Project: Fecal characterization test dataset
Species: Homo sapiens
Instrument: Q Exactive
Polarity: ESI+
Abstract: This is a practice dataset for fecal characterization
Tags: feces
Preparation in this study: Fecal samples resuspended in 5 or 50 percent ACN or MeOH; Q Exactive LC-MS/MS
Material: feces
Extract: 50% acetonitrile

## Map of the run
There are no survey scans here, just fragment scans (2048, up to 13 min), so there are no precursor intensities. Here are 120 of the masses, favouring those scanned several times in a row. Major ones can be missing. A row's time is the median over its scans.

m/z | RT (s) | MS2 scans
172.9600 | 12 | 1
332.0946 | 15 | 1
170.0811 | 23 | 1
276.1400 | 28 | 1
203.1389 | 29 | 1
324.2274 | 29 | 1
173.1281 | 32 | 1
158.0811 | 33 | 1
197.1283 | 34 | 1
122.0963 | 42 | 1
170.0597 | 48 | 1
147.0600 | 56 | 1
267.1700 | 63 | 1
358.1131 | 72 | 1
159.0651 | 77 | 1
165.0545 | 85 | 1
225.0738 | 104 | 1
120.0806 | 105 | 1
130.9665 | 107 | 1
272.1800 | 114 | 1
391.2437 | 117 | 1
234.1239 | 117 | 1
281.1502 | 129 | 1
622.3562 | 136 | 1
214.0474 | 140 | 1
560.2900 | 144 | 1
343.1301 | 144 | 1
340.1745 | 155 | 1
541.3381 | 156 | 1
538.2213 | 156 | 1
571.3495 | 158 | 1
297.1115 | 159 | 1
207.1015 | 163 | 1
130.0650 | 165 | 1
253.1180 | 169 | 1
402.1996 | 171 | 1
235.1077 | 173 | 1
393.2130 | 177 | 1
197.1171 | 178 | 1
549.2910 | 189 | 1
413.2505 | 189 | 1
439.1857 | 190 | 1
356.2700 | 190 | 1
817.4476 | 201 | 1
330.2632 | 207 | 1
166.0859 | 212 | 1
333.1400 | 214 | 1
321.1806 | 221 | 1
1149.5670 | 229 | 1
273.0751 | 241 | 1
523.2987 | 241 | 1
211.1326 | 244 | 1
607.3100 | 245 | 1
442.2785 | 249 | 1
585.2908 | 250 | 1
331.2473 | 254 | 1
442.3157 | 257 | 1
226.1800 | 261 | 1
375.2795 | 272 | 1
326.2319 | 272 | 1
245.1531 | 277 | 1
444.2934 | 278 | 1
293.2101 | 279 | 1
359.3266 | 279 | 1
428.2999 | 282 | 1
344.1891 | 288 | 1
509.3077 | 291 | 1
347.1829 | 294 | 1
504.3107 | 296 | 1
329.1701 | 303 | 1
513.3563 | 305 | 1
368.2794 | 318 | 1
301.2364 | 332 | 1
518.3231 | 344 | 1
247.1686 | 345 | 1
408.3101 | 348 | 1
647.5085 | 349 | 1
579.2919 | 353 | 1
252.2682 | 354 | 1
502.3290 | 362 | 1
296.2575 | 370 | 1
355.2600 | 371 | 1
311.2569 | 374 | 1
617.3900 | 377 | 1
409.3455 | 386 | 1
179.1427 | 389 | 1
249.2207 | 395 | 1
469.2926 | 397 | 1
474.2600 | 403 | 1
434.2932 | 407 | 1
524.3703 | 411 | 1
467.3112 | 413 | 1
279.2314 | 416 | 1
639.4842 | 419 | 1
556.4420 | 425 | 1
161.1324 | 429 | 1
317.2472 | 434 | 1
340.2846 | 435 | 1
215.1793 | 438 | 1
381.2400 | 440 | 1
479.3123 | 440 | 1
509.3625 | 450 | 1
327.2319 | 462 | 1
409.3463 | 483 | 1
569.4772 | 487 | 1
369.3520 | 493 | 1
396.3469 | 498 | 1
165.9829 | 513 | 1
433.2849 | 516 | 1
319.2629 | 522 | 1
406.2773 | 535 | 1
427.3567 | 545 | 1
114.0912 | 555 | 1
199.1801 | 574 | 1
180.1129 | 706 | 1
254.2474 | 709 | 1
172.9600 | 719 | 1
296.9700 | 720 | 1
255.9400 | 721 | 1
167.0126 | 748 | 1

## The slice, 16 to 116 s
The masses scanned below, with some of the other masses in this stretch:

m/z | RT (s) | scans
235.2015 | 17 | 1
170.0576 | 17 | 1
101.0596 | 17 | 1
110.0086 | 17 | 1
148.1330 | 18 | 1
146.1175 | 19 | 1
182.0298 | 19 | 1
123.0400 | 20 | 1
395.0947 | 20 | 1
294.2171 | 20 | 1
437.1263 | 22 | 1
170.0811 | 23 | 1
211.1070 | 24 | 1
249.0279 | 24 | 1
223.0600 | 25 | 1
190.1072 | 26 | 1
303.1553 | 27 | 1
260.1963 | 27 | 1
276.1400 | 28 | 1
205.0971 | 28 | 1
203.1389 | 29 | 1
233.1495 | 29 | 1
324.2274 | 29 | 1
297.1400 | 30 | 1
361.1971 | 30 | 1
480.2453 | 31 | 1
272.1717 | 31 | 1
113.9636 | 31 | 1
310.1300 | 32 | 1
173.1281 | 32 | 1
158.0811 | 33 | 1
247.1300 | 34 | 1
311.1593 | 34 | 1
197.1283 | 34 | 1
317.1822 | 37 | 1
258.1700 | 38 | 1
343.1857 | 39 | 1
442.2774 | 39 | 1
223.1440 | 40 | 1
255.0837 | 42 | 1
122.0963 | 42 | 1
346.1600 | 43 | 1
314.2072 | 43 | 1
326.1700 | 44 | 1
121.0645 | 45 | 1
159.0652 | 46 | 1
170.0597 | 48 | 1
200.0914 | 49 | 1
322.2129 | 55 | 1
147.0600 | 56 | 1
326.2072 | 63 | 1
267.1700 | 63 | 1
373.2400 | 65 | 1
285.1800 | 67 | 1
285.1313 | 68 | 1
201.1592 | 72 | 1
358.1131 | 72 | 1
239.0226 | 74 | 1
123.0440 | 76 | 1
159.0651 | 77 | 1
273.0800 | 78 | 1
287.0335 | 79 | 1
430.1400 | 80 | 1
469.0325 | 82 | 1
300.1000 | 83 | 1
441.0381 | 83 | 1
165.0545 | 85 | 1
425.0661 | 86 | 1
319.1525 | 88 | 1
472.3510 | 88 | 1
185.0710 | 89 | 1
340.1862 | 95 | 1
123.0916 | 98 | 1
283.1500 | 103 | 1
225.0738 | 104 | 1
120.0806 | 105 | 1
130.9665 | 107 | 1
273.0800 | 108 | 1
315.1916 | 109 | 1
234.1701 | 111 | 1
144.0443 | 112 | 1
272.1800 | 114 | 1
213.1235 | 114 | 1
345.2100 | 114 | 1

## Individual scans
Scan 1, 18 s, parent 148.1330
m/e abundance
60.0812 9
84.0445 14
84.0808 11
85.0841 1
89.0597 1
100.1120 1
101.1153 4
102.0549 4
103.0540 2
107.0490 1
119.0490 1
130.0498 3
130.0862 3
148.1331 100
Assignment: Ion formula probably C7H18NO2+. The call may need more than this one scan.

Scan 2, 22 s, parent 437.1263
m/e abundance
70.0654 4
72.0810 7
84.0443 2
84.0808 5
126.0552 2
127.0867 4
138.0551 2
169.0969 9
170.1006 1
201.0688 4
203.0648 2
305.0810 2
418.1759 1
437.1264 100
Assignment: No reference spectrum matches. No formula scored well. Small ions: 169.0969 C8H13N2O2+, 138.0551 C7H8NO2+, 127.0867 C6H11N2O+, 126.0552 C6H8NO2+, 84.0808 C5H10N+, 84.0443 C4H6NO+, 72.0810 C4H10N+, 70.0654 C4H8N+. Possible markers: 84.0808 (lysine or pipecolate immonium), 84.0443 (glutamate or glutamine fragment), 70.0654 (proline immonium).

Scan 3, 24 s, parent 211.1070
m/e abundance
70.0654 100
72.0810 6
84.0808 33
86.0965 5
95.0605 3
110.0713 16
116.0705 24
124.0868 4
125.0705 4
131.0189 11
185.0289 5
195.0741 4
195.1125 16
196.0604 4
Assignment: Ion C10H15N2O3+, likely [M+H]+ of C10H14N2O3; structure open. Class: Carboxylic acids and derivatives.
Annotated peaks:
  70.0654 C4H8N+
  72.0810 C4H10N+
  84.0808 C5H10N+
  86.0965 C5H12N+
  116.0705 C5H10NO2+ loss of C5H5NO

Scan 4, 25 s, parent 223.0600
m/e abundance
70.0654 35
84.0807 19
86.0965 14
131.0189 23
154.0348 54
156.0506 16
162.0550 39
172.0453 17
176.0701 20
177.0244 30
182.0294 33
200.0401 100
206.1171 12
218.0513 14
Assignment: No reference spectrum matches. No formula scored well. Small ions: 70.0654 C4H8N+. Possible markers: 70.0654 (proline immonium).

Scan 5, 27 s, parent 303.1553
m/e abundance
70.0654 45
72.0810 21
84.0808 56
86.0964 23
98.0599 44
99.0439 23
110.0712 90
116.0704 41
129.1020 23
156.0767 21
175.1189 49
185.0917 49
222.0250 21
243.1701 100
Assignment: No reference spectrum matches. No formula scored well. Small ions: 156.0767 C6H10N3O2+, 129.1020 C6H13N2O+, 116.0704 C5H10NO2+, 110.0712 C5H8N3+, 99.0439 C5H7O2+, 98.0599 C5H8NO+, 86.0964 C5H12N+, 84.0808 C5H10N+, 72.0810 C4H10N+, 70.0654 C4H8N+. Possible markers: 110.0712 (histidine immonium), 86.0964 (leucine or isoleucine immonium), 84.0808 (lysine or pipecolate immonium).

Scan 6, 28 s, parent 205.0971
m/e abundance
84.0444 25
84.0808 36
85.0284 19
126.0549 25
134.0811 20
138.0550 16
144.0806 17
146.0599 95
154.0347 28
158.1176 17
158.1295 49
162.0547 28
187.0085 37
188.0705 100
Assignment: Likely Tryptophan, NC(Cc1c[nH]c2ccccc12)C(=O)O (C11H12N2O2, [M+H]+).
Annotated peaks:
  84.0444 C4H6NO+
  84.0808 C5H10N+
  85.0284 C4H5O2+
  126.0549 C6H8NO2+ loss of C5H5N
  138.0550 C7H8NO2+ loss of C4H5N
  144.0806 C10H10N+ loss of CH3NO2
  146.0599 C9H8NO+ loss of C2H5NO
  162.0547 C9H8NO2+ loss of C2H5N
  188.0705 C11H10NO2+ loss of NH3
Structure candidates for C11H12N2O2 [M+H]+, most likely first:
  80% Tryptophan, NC(Cc1c[nH]c2ccccc12)C(=O)O
  20% none of these

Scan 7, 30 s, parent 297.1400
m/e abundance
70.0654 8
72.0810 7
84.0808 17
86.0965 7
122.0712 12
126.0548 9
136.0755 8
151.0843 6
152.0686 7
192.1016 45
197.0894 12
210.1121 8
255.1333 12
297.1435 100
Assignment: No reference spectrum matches. No formula scored well. Small ions: 126.0548 C6H8NO2+, 86.0965 C5H12N+, 84.0808 C5H10N+, 72.0810 C4H10N+, 70.0654 C4H8N+. Possible markers: 84.0808 (lysine or pipecolate immonium), 70.0654 (proline immonium).

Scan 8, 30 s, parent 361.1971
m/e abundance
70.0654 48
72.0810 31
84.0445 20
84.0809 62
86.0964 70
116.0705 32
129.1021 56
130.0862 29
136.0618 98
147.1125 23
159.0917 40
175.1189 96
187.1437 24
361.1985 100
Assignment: Ion C17H25N6O3+, likely [M+H]+ of C17H24N6O3; structure open. A better scan would help confirm this.
Annotated peaks:
  70.0654 C4H8N+
  72.0810 C4H10N+
  84.0445 C4H6NO+
  84.0809 C5H10N+
  86.0964 C5H12N+
  116.0705 C5H10NO2+
  129.1021 C6H13N2O+
  130.0862 C6H12NO2+
  136.0618 C5H6N5+
  147.1125 C6H15N2O2+
  159.0917 C10H11N2+
  175.1189 C6H15N4O2+
  187.1437 C9H19N2O2+
  361.1985 C17H25N6O3+ precursor
Structure candidates for C17H24N6O3 [M+H]+, most likely first:
  32% tryptophylarginine, NC(N)=NCCCC(NC(=O)C(N)Cc1c[nH]c2ccccc12)C(=O)O
  3% N=C(N)NCCCC(N)C(=O)NC(Cc1c[nH]c2ccccc12)C(=O)O
  65% none of these

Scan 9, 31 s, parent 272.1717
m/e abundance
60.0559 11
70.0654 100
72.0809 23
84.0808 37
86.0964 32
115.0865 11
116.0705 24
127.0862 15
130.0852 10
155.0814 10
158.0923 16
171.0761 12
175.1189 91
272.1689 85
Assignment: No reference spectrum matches. Candidate ion formulas, none certain: C11H22N5O3+ 0.81. If right, neutral C11H21N5O3, [M+H]+. Assuming C11H22N5O3+: assigned ions: 175.1189 C6H15N4O2+, 171.0761 C7H11N2O3+, 158.0923 C6H12N3O2+, 155.0814 C7H11N2O2+, 127.0862 C6H11N2O+, 116.0705 C5H10NO2+, 115.0865 C5H11N2O+, 86.0964 C5H12N+, 84.0808 C5H10N+, 72.0809 C4H10N+, 70.0654 C4H8N+.

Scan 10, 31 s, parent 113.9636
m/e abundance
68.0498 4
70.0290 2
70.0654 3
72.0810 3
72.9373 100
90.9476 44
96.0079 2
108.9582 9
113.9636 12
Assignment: Reads as iron adduct ion (FeC2H4NO+).

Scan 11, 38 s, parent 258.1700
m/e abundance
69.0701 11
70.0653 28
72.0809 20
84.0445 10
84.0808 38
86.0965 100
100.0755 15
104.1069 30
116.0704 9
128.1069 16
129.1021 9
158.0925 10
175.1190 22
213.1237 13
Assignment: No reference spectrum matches. Candidate ion formulas, none certain: C13H24NO4+ 0.53. Assuming C13H24NO4+: peaks explained: 128.1069 C7H14NO+, 116.0704 C5H10NO2+, 104.1069 C5H14NO+, 100.0755 C5H10NO+, 86.0965 C5H12N+, 84.0808 C5H10N+, 84.0445 C4H6NO+, 72.0809 C4H10N+, 70.0653 C4H8N+, 69.0701 C5H9+.

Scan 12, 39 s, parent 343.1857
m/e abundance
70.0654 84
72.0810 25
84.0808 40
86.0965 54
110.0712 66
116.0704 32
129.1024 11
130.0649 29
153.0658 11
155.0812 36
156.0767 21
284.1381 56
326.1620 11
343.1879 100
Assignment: Ion C17H23N6O2+, likely [M+H]+ of C17H22N6O2; structure open.
Annotated peaks:
  70.0654 C4H8N+
  72.0810 C4H10N+
  84.0808 C5H10N+
  86.0965 C5H12N+
  110.0712 C5H8N3+
  116.0704 C5H10NO2+
  129.1024 C6H13N2O+
  130.0649 C9H8N+
  153.0658 C7H9N2O2+
  155.0812 C7H11N2O2+
  156.0767 C6H10N3O2+
  284.1381 C14H16N6O+•
  326.1620 C17H20N5O2+ loss of NH3
  343.1879 C17H23N6O2+ precursor
Structure candidates for C17H22N6O2 [M+H]+, most likely first:
  40% NC(N)=NCCCC1NC(=O)C(Cc2c[nH]c3ccccc23)NC1=O
  60% none of these

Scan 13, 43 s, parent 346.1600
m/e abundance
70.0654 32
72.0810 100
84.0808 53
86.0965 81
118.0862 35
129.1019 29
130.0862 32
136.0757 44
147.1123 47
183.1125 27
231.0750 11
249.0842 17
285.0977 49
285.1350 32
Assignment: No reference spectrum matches. Candidate ion formulas, none certain: C14H24N3O7+ 0.53. If right, neutral C14H23N3O7, [M+H]+. Assuming C14H24N3O7+: assigned product ions: 285.0977 C13H17O7+, 183.1125 C9H15N2O2+, 147.1123 C6H15N2O2+, 136.0757 C8H10NO+, 130.0862 C6H12NO2+, 129.1019 C6H13N2O+, 118.0862 C5H12NO2+, 86.0965 C5H12N+, 84.0808 C5H10N+, 72.0810 C4H10N+, 70.0654 C4H8N+.

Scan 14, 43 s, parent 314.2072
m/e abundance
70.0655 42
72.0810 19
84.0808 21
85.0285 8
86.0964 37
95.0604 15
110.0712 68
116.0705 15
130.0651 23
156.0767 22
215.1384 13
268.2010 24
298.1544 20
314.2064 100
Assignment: Ion formula C15H28N3O4+; adduct and structure open. A better scan would help confirm this.
Annotated peaks:
  70.0655 C4H8N+
  72.0810 C4H10N+
  84.0808 C5H10N+
  85.0285 C4H5O2+
  86.0964 C5H12N+
  95.0604 C5H7N2+
  110.0712 C5H8N3+
  116.0705 C5H10NO2+
  130.0651 C9H8N+
  156.0767 C6H10N3O2+
  215.1384 C10H19N2O3+ loss of C5H9NO
  268.2010 C14H26N3O2+ loss of CH2O2
  314.2064 C15H28N3O4+ precursor

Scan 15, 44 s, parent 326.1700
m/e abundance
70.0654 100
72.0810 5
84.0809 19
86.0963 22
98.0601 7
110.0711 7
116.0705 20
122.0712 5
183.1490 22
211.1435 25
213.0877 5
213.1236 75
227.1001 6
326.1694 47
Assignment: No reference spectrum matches. Candidate ion formulas, none certain: C15H24N3O5+ 0.29. Small ions: 122.0712 C6H8N3+, 116.0705 C5H10NO2+, 110.0711 C5H8N3+, 98.0601 C5H8NO+, 86.0963 C5H12N+, 84.0809 C5H10N+, 72.0810 C4H10N+, 70.0654 C4H8N+. Possible markers: 86.0963 (leucine or isoleucine immonium), 84.0809 (lysine or pipecolate immonium), 70.0654 (proline immonium).

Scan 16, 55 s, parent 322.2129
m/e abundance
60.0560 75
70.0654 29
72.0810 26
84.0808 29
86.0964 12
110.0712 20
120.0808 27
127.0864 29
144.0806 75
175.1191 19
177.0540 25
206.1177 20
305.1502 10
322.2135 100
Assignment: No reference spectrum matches. No formula scored well. Small ions: 144.0806 C10H10N+, 127.0864 C6H11N2O+, 120.0808 C8H10N+, 110.0712 C5H8N3+, 86.0964 C5H12N+, 84.0808 C5H10N+, 72.0810 C4H10N+, 70.0654 C4H8N+. Possible markers: 120.0808 (phenylalanine immonium), 110.0712 (histidine immonium), 86.0964 (leucine or isoleucine immonium).

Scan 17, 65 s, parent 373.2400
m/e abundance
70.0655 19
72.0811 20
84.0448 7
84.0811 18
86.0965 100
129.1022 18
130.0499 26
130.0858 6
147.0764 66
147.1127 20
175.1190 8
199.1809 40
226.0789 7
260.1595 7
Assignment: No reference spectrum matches. No formula scored well. Small ions: 147.1127 C6H15N2O2+, 147.0764 C5H11N2O3+, 130.0499 C5H8NO3+, 129.1022 C6H13N2O+, 86.0965 C5H12N+, 84.0811 C5H10N+, 84.0448 C4H6NO+, 72.0811 C4H10N+, 70.0655 C4H8N+. Possible markers: 86.0965 (leucine or isoleucine immonium), 84.0811 (lysine or pipecolate immonium), 70.0655 (proline immonium).

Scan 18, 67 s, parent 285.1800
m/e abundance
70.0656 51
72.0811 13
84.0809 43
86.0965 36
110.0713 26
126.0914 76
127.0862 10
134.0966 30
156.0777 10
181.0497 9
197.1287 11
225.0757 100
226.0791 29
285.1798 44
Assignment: Ion formula probably C14H25N2O4+. This ion alone may not settle the call.
Annotated peaks:
  70.0656 C4H8N+
  72.0811 C4H10N+
  84.0809 C5H10N+
  86.0965 C5H12N+
  126.0914 C7H12NO+
  127.0862 C6H11N2O+
  134.0966 C9H12N+
  197.1287 C10H17N2O2+ loss of C4H8O2
  285.1798 C14H25N2O4+ precursor

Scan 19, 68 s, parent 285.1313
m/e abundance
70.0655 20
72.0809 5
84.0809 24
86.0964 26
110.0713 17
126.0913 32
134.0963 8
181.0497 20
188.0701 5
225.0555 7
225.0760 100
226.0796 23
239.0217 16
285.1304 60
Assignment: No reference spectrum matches. No formula scored well. Small ions: 134.0963 C9H12N+, 126.0913 C7H12NO+, 110.0713 C5H8N3+, 86.0964 C5H12N+, 84.0809 C5H10N+, 70.0655 C4H8N+. Possible markers: 110.0713 (histidine immonium), 86.0964 (leucine or isoleucine immonium), 84.0809 (lysine or pipecolate immonium).

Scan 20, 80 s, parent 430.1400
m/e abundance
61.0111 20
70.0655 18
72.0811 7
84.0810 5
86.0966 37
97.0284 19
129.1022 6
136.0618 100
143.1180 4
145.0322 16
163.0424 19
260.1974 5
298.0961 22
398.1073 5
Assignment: Ion C16H24N5O7S+, likely [M+H]+ of C16H23N5O7S; structure open.
Annotated peaks:
  61.0111 C2H5S+
  70.0655 C4H8N+
  72.0811 C4H10N+
  84.0810 C5H10N+
  86.0966 C5H12N+
  97.0284 C5H5O2+
  129.1022 C6H13N2O+
  136.0618 C5H6N5+
  145.0322 C6H9O2S+
  163.0424 C6H11O3S+
Structure candidates for C16H23N5O7S [M+H]+, most likely first:
  20% CSCC1OC(n2cnc3c(NC4OC(CO)C(O)C4O)ncnc32)C(O)C1O (in silico)
  80% none of these

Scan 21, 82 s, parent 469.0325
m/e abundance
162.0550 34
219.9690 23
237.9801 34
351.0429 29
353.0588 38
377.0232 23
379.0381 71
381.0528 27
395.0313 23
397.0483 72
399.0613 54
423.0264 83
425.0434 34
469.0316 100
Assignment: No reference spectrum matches. Candidate ion formulas, none certain: C21H13N2O9S+ 0.54. If right, neutral C21H12N2O9S, [M+H]+. Assuming C21H13N2O9S+: peaks explained: 425.0434 C20H13N2O7S+, 423.0264 C20H11N2O7S+, 397.0483 C19H13N2O6S+, 381.0528 C19H13N2O5S+, 379.0381 C19H11N2O5S+, 353.0588 C18H13N2O4S+, 351.0429 C18H11N2O4S+. Losses from the precursor: CO2 to 425.0434, CH2O2 to 423.0264, C2H2O3 to 395.0313.

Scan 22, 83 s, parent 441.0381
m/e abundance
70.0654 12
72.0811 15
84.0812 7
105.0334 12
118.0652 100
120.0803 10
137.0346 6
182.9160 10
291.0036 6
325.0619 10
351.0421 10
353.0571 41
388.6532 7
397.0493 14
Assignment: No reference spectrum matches. No formula scored well. Losses from the precursor: CO2 to 397.0493. Small ions: 120.0803 C8H10N+, 118.0652 C8H8N+, 84.0812 C5H10N+, 72.0811 C4H10N+, 70.0654 C4H8N+.

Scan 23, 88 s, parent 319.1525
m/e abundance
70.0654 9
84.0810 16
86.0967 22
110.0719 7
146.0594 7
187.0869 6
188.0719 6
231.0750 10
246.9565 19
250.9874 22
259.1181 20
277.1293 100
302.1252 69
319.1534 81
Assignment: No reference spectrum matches. No formula scored well. Small ions: 86.0967 C5H12N+, 84.0810 C5H10N+, 70.0654 C4H8N+. Possible markers: 86.0967 (leucine or isoleucine immonium), 84.0810 (lysine or pipecolate immonium).

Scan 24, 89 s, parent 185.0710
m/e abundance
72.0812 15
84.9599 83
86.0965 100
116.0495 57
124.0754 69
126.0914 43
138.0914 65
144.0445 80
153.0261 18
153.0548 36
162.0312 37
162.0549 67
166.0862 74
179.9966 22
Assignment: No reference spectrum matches. No formula scored well. Small ions: 116.0495 C8H6N+, 72.0812 C4H10N+.

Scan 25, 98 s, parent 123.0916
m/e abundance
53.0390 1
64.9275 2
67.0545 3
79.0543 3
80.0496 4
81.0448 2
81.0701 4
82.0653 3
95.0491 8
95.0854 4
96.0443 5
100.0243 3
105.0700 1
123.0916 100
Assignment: Ion formula C7H11N2+; adduct and structure open.

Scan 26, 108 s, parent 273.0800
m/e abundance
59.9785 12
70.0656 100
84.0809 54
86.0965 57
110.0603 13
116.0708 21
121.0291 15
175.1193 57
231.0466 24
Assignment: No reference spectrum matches. No formula scored well. Small ions: 70.0656 C4H8N+. Possible markers: 70.0656 (proline immonium).

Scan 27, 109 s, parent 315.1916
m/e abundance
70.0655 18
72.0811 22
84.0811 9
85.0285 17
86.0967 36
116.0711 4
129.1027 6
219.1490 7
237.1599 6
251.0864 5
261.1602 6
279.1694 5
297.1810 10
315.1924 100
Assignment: Ion formula C15H27N2O5+; adduct and structure open. A better scan would help confirm this.
Annotated peaks:
  70.0655 C4H8N+
  72.0811 C4H10N+
  84.0811 C5H10N+
  85.0285 C4H5O2+
  86.0967 C5H12N+
  116.0711 C5H10NO2+
  129.1027 C6H13N2O+
  219.1490 C13H19N2O+
  237.1599 C13H21N2O2+ loss of C2H6O3
  261.1602 C15H21N2O2+ loss of 3 H2O
  279.1694 C15H23N2O3+ loss of 2 H2O
  297.1810 C15H25N2O4+ loss of H2O
  315.1924 C15H27N2O5+ precursor

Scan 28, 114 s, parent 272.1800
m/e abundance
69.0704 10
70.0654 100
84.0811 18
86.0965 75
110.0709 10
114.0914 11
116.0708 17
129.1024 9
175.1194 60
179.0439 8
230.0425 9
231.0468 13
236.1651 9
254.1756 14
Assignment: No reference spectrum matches. No formula scored well. Small ions: 129.1024 C6H13N2O+, 114.0914 C6H12NO+, 110.0709 C5H8N3+, 86.0965 C5H12N+, 84.0811 C5H10N+, 70.0654 C4H8N+, 69.0704 C5H9+. Possible markers: 86.0965 (leucine or isoleucine immonium), 84.0811 (lysine or pipecolate immonium), 70.0654 (proline immonium).

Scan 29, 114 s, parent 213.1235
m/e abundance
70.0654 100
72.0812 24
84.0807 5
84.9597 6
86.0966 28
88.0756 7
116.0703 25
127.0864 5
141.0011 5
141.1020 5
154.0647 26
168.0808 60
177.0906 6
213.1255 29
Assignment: Ion formula probably C10H17N2O3+. The call may need more than this one scan.
Annotated peaks:
  70.0654 C4H8N+
  72.0812 C4H10N+
  84.0807 C5H10N+
  86.0966 C5H12N+
  88.0756 C4H10NO+
  116.0703 C5H10NO2+ loss of C5H7NO
  127.0864 C6H11N2O+ loss of C4H6O2
  141.1020 C7H13N2O+ loss of C3H4O2
  213.1255 C10H17N2O3+ precursor
Structure candidates for C10H16N2O3 [M+H]+, most likely first:
  39% Pro-Pro, O=C(O)C1CCCN1C(=O)C1CCCN1
  61% none of these

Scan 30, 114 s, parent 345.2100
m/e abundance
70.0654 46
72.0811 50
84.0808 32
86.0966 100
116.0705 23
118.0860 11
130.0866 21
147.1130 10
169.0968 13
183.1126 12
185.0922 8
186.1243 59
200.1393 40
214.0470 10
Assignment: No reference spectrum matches. No formula scored well. Small ions: 147.1130 C6H15N2O2+, 130.0866 C6H12NO2+, 118.0860 C5H12NO2+, 116.0705 C5H10NO2+, 86.0966 C5H12N+, 84.0808 C5H10N+, 72.0811 C4H10N+, 70.0654 C4H8N+. Possible markers: 86.0966 (leucine or isoleucine immonium), 84.0808 (lysine or pipecolate immonium), 70.0654 (proline immonium).

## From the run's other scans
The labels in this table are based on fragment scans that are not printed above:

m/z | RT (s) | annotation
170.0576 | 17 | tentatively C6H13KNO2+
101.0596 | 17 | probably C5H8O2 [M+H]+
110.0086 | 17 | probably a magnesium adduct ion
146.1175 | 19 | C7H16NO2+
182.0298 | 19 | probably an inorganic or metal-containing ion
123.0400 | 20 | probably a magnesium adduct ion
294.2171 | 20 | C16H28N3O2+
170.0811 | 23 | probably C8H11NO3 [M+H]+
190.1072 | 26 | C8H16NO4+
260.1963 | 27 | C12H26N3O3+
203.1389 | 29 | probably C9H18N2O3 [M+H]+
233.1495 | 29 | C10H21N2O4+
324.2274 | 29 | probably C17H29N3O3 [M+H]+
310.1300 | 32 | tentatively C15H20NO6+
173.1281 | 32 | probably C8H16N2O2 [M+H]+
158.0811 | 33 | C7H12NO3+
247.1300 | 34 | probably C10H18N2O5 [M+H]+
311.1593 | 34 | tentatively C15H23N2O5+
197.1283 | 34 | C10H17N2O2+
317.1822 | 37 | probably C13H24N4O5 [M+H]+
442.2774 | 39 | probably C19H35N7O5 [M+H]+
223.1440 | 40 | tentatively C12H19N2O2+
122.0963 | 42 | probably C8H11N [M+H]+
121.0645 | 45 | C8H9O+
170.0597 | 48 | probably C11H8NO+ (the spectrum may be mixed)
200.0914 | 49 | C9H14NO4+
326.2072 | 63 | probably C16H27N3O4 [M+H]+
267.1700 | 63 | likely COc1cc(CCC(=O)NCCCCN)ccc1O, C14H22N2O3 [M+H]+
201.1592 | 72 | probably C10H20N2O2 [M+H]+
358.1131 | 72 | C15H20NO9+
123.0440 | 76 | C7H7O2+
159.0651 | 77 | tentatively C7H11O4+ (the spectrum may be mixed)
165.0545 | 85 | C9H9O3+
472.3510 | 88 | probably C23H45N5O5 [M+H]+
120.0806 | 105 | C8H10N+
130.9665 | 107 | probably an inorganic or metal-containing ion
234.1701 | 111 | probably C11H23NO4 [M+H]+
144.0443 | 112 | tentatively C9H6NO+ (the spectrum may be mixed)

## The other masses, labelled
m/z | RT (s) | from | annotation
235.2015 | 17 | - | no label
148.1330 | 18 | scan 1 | tentatively C7H18NO2+
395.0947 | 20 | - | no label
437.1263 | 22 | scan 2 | no label
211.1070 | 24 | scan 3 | probably C10H14N2O3 [M+H]+
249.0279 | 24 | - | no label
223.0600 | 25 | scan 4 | no label
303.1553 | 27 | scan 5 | no label
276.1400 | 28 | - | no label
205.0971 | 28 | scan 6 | likely Tryptophan, C11H12N2O2 [M+H]+
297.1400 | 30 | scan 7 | no label
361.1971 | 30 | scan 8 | probably C17H24N6O3 [M+H]+
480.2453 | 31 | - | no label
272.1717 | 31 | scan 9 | no label
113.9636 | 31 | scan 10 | probably an iron adduct ion
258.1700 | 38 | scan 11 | no label
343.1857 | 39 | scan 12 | probably C17H22N6O2 [M+H]+
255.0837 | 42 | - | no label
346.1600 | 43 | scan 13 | no label
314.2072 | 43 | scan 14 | probably C15H28N3O4+
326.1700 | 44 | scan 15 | no label
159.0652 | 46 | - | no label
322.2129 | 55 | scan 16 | no label
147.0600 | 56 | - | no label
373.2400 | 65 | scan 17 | no label
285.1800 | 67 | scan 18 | tentatively C14H25N2O4+
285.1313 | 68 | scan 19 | no label
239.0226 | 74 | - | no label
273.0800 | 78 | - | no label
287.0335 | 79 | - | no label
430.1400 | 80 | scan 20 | probably C16H23N5O7S [M+H]+
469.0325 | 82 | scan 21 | no label
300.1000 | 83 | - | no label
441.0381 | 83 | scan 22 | no label
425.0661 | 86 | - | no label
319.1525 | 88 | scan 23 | no label
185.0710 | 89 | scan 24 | no label
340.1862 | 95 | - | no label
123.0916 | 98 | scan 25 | probably C7H11N2+
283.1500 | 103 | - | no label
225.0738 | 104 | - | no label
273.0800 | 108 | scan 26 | no label
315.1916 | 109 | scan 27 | probably C15H27N2O5+
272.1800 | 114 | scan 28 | no label
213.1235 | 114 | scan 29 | tentatively C10H17N2O3+
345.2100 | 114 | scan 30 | no label